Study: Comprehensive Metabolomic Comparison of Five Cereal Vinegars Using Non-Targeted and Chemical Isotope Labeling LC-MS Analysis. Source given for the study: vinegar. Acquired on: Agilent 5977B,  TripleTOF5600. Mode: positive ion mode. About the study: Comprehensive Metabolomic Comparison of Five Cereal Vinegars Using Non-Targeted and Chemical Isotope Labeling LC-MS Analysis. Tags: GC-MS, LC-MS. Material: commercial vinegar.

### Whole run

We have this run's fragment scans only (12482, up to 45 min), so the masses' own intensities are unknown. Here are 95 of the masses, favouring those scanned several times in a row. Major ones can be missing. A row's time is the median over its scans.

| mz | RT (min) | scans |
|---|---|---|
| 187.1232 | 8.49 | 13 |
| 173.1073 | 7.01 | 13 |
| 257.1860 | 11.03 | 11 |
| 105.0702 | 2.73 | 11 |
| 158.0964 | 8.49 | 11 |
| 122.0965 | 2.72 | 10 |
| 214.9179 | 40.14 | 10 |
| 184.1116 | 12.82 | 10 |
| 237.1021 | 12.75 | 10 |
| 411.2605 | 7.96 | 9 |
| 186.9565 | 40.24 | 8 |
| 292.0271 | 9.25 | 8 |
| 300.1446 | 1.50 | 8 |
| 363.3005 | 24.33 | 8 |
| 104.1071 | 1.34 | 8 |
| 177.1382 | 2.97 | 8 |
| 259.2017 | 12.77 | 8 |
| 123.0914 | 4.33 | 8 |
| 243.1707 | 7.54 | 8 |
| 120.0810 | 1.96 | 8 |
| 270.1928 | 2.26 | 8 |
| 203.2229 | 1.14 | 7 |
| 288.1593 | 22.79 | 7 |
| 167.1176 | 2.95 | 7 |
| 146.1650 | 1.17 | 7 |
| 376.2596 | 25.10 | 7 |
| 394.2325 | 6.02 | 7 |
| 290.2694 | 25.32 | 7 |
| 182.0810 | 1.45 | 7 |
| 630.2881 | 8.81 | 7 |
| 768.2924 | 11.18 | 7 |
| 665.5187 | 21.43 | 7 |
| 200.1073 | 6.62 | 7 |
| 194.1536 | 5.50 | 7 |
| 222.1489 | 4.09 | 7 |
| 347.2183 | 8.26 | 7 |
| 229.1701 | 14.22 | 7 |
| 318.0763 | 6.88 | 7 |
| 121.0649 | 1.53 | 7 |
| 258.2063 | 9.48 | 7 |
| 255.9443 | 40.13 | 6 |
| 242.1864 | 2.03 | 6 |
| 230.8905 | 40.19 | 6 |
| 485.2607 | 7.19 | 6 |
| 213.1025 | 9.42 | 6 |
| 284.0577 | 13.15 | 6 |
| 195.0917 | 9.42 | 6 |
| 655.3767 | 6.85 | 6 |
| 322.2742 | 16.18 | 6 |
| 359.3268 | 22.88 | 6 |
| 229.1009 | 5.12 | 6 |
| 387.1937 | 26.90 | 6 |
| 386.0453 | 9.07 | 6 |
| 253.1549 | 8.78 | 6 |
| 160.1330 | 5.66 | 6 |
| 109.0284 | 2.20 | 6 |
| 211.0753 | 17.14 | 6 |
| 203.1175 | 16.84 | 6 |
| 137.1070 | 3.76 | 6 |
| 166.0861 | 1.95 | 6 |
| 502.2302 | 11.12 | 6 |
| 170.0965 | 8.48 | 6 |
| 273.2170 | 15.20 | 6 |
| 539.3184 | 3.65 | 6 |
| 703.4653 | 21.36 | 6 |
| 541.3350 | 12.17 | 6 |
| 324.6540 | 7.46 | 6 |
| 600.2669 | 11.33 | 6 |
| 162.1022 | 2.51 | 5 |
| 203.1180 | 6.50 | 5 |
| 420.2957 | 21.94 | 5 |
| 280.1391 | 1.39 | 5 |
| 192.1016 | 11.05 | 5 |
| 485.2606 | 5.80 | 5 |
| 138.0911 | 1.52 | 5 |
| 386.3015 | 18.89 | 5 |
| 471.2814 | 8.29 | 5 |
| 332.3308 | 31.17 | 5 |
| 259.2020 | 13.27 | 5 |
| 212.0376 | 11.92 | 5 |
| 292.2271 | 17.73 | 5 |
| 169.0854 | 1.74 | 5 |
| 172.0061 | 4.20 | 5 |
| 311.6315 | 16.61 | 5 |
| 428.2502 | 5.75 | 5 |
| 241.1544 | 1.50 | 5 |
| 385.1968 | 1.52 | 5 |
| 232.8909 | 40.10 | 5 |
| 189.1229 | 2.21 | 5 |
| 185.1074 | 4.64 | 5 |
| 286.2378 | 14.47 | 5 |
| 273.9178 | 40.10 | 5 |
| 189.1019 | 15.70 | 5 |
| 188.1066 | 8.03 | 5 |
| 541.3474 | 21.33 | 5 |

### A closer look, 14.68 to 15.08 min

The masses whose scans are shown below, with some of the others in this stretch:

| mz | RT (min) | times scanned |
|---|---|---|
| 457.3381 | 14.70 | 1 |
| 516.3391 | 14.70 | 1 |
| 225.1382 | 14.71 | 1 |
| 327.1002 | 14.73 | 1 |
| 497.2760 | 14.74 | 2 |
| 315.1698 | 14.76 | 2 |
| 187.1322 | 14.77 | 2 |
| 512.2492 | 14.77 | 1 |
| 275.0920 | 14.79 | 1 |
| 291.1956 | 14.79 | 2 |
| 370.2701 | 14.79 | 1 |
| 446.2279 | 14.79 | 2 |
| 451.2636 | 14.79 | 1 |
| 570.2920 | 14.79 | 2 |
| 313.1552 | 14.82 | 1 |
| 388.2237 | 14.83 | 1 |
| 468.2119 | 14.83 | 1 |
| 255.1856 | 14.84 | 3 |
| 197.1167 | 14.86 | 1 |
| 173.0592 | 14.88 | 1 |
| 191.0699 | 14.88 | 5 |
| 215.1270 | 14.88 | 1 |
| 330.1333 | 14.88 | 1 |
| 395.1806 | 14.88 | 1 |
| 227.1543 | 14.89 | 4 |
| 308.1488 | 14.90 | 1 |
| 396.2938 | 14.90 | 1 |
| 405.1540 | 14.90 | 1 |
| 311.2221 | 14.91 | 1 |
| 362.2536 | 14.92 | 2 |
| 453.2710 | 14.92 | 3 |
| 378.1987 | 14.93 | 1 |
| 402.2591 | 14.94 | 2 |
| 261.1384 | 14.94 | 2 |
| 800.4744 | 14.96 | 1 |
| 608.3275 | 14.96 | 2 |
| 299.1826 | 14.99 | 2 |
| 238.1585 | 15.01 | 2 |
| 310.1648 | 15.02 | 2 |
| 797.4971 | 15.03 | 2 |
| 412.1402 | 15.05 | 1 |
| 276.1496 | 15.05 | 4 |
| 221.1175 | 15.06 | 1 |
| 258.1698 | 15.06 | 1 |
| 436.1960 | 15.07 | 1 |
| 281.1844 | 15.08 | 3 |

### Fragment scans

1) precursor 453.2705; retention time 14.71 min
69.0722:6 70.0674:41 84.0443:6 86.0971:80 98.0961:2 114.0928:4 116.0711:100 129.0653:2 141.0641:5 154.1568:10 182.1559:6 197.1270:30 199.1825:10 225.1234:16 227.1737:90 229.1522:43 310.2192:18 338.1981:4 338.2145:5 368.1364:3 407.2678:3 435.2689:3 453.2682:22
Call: Low-mass fragments fit 116.0711 C5H10NO2+, 86.0971 C5H12N+, 84.0443 C4H6NO+.

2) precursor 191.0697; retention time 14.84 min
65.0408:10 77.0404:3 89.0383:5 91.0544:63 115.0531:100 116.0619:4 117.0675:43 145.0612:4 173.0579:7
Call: Ion formula C11H11O3+; adduct and structure open. Another ion of the same compound would help confirm this.

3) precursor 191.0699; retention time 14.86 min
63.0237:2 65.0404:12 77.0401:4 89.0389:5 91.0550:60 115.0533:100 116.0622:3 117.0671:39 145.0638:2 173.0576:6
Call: Ion formula C11H11O3+; adduct and structure open. Another ion of the same compound would help confirm this.

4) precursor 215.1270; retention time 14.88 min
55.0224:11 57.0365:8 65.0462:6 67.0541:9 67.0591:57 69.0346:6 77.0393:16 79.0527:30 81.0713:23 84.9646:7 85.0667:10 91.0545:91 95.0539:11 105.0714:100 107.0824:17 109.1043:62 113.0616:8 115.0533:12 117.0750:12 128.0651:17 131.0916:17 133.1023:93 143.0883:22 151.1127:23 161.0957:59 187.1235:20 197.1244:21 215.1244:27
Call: C11H19O4+; most likely C11H18O4 as [M+H]+. No structure assigned. Some main peaks are unassigned, so the spectrum may be mixed.

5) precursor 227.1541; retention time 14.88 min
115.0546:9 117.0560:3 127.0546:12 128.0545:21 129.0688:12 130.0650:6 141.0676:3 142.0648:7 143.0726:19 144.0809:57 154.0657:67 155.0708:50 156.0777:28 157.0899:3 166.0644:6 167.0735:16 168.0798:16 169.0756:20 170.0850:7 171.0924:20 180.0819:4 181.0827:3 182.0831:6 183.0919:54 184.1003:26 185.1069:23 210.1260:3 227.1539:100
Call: C15H19N2+; most likely C15H18N2 as [M+H]+. No structure assigned. Confidence 0.90.
Structure candidates for C15H18N2 [M+H]+, most likely first: 0.12 1-(2-methylpropyl)-4,9-dihydro-3H-pyrido[3,4-b]indole, CC(C)CC1=NCCc2c1[nH]c1ccccc21; 0.88 not listed
Peaks: 115.0546 = C9H7+; 127.0546 = C10H7+; 130.0650 = C9H8N+ (loss of C6H11N); 142.0648 = C10H8N+ (loss of C5H11N); 143.0726 = C10H9N+•; 144.0809 = C10H10N+ (loss of C5H9N); 154.0657 = C11H8N+ (loss of C4H11N); 167.0735 = C12H9N+•; 169.0756 = C11H9N2+ (loss of C4H10); 170.0850 = C11H10N2+•; 171.0924 = C11H11N2+ (loss of C4H8); 183.0919 = C12H11N2+ (loss of C3H8); 184.1003 = C12H12N2+•; 185.1069 = C12H13N2+ (loss of C3H6); 227.1539 = C15H19N2+ (precursor)

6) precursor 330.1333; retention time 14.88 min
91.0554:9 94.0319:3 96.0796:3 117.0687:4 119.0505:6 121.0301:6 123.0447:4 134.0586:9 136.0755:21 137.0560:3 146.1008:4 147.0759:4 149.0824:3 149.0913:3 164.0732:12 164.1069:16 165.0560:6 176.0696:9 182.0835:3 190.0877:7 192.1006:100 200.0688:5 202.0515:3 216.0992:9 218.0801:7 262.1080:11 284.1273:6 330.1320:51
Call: C18H20NO5+; most likely C18H19NO5 as [M+H]+. No structure assigned.

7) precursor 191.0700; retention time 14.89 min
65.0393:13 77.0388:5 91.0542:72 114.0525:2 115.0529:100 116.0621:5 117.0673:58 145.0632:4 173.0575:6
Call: Ion formula C11H11O3+; adduct and structure open. Another ion of the same compound would help confirm this.

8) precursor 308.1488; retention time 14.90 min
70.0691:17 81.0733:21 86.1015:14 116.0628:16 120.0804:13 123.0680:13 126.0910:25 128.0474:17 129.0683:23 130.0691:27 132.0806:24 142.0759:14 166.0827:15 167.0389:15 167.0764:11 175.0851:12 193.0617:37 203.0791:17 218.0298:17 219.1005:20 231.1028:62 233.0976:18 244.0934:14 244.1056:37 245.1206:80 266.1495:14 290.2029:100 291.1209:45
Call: Tentative composition C16H22NO5+.

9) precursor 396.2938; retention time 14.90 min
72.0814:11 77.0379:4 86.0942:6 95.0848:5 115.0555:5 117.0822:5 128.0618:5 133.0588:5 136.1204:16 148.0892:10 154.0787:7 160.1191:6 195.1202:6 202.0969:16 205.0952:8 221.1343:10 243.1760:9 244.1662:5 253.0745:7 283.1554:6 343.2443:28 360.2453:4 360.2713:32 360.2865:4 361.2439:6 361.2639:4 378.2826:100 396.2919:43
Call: Formula candidates: C23H42NO2S+, score 0.08. Neutral losses: H2O to 378.2826. Low-mass fragments fit 72.0814 C4H10N+.

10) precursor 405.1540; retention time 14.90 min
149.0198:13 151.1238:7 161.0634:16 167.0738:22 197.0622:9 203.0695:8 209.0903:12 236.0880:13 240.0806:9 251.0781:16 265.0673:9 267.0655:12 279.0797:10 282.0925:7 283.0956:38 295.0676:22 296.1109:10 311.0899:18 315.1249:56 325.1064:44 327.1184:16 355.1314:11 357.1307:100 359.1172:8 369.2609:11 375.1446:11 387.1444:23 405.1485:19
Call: Neutral losses: H2O to 387.1444, CH2O to 375.1446. Low-mass fragments fit 151.1238 C9H15N2+.

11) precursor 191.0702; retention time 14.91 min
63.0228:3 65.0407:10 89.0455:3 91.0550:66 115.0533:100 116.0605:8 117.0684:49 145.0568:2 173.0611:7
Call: Ion formula C11H11O3+; adduct and structure open. Another ion of the same compound would help confirm this.

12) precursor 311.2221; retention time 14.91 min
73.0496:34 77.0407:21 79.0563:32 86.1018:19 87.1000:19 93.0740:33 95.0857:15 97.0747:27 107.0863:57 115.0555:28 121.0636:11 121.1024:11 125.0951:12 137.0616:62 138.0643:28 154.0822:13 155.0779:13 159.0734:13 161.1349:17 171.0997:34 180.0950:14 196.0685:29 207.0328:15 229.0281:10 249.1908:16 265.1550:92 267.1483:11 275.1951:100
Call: Tentative composition C18H31O4+. Some main peaks are unassigned, so the spectrum may be mixed.

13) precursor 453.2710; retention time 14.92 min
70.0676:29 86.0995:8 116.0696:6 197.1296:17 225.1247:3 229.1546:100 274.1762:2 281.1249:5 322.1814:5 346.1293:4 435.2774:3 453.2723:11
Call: C22H37N4O6+; most likely C22H36N4O6 as [M+H]+. No structure assigned. Confidence 0.84.
Peaks: 197.1296 = C10H17N2O2+; 229.1546 = C11H21N2O3+; 281.1249 = C12H17N4O4+; 322.1814 = C21H24NO2+; 453.2723 = C22H37N4O6+ (precursor)

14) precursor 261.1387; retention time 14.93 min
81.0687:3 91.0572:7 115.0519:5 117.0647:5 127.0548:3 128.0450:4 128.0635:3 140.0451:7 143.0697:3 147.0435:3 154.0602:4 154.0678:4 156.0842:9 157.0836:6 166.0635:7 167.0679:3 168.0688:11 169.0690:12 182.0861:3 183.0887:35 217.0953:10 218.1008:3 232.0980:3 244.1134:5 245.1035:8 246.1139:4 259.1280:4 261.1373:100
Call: Tentative composition C18H17N2+. This scan alone may not settle the call.

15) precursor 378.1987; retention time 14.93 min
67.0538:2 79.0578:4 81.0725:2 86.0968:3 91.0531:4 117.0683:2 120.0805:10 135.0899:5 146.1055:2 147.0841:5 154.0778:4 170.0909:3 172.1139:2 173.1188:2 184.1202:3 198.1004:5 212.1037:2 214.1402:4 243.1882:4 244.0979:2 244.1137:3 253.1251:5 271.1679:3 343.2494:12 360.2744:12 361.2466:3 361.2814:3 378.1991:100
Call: Tentative composition C17H29N3NaO5+. Another ion of the same compound would help confirm this. Confidence 0.88.
Peaks: 67.0538 = C5H7+; 86.0968 = C5H12N+; 120.0805 = C8H10N+; 135.0899 = C6H12N2Na+; 154.0778 = C12H10+•; 170.0909 = C5H13N3NaO2+; 173.1188 = C9H17O3+; 198.1004 = C10H13N3Na+; 244.0979 = C14H14NO3+; 378.1991 = C17H29N3NaO5+ (precursor)

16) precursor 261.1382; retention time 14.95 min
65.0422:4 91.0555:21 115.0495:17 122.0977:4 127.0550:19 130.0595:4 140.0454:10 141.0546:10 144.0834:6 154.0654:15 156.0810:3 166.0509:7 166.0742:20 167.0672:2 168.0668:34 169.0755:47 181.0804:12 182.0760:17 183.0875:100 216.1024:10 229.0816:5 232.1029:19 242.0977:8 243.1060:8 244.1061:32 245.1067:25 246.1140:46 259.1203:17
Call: Low-mass fragments fit 127.0550 C10H7+, 115.0495 C4H7N2O2+, 91.0555 C7H7+.

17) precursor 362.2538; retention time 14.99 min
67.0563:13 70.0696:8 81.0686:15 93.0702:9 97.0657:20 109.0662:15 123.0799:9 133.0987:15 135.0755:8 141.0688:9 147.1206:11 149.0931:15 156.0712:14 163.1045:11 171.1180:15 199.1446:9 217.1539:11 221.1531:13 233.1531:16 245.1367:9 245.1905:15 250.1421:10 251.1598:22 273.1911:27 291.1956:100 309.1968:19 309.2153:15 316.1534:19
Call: [M+NH4]+ of C18H32O6; a weak lead is delta10-13-PhytoF, CCC1OC(C(O)C=CC(O)CCCCCCCC(=O)O)CC1O or something close to it.

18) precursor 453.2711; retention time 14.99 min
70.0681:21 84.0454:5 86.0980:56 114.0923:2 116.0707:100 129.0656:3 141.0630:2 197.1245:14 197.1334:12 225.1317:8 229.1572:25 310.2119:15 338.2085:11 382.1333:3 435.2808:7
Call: C22H37N4O6+; most likely C22H36N4O6 as [M+H]+. No structure assigned. Confidence 0.79.
Peaks: 84.0454 = C4H6NO+; 116.0707 = C5H10NO2+; 197.1245 = C5H17N4O4+; 197.1334 = C15H17+; 229.1572 = C14H19N3+•; 310.2119 = C16H28N3O3+; 338.2085 = C17H28N3O4+

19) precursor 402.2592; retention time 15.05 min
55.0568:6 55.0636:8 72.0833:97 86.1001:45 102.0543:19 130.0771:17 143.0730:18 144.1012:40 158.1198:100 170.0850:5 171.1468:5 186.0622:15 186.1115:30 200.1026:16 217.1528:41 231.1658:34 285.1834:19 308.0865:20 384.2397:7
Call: Ion formula C19H36N3O6+; adduct and structure open.

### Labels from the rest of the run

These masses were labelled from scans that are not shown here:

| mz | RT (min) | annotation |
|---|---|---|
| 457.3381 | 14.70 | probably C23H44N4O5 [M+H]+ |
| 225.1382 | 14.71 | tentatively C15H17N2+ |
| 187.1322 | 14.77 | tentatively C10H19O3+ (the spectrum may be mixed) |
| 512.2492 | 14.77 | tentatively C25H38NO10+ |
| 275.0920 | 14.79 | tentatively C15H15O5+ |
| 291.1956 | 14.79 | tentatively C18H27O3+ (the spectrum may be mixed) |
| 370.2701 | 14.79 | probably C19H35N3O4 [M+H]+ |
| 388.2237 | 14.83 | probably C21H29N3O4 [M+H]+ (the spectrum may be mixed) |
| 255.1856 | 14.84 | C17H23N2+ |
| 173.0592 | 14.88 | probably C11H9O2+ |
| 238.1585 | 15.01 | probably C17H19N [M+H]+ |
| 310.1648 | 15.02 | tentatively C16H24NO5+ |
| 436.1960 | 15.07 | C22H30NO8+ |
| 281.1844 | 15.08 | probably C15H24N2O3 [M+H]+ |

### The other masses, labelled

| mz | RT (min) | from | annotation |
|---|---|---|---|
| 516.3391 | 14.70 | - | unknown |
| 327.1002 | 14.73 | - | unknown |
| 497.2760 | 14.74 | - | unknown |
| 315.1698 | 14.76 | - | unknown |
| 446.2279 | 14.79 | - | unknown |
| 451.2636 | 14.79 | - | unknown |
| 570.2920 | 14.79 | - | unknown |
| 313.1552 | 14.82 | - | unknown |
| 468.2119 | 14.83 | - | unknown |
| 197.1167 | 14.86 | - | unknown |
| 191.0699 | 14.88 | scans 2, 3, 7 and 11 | probably C11H11O3+ |
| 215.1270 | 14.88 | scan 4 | probably C11H18O4 [M+H]+ (the spectrum may be mixed) |
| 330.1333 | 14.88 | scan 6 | probably C18H19NO5 [M+H]+ |
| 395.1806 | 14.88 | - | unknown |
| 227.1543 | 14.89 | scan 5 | probably C15H18N2 [M+H]+ |
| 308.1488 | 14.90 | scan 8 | tentatively C16H22NO5+ |
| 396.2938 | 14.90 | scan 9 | unknown |
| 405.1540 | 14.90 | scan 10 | unknown |
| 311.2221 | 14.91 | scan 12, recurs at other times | tentatively C18H31O4+ (the spectrum may be mixed) (perhaps background, or a peak's tail) |
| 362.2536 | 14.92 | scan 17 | tentatively delta10-13-PhytoF or an isomer, C18H32O6 [M+NH4]+ |
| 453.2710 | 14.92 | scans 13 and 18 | probably C22H36N4O6 [M+H]+ |
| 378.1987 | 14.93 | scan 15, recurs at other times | tentatively C17H29N3NaO5+ (perhaps background, or a peak's tail) |
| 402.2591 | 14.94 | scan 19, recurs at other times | probably C19H36N3O6+ (perhaps background, or a peak's tail) |
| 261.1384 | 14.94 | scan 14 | tentatively C18H17N2+ |
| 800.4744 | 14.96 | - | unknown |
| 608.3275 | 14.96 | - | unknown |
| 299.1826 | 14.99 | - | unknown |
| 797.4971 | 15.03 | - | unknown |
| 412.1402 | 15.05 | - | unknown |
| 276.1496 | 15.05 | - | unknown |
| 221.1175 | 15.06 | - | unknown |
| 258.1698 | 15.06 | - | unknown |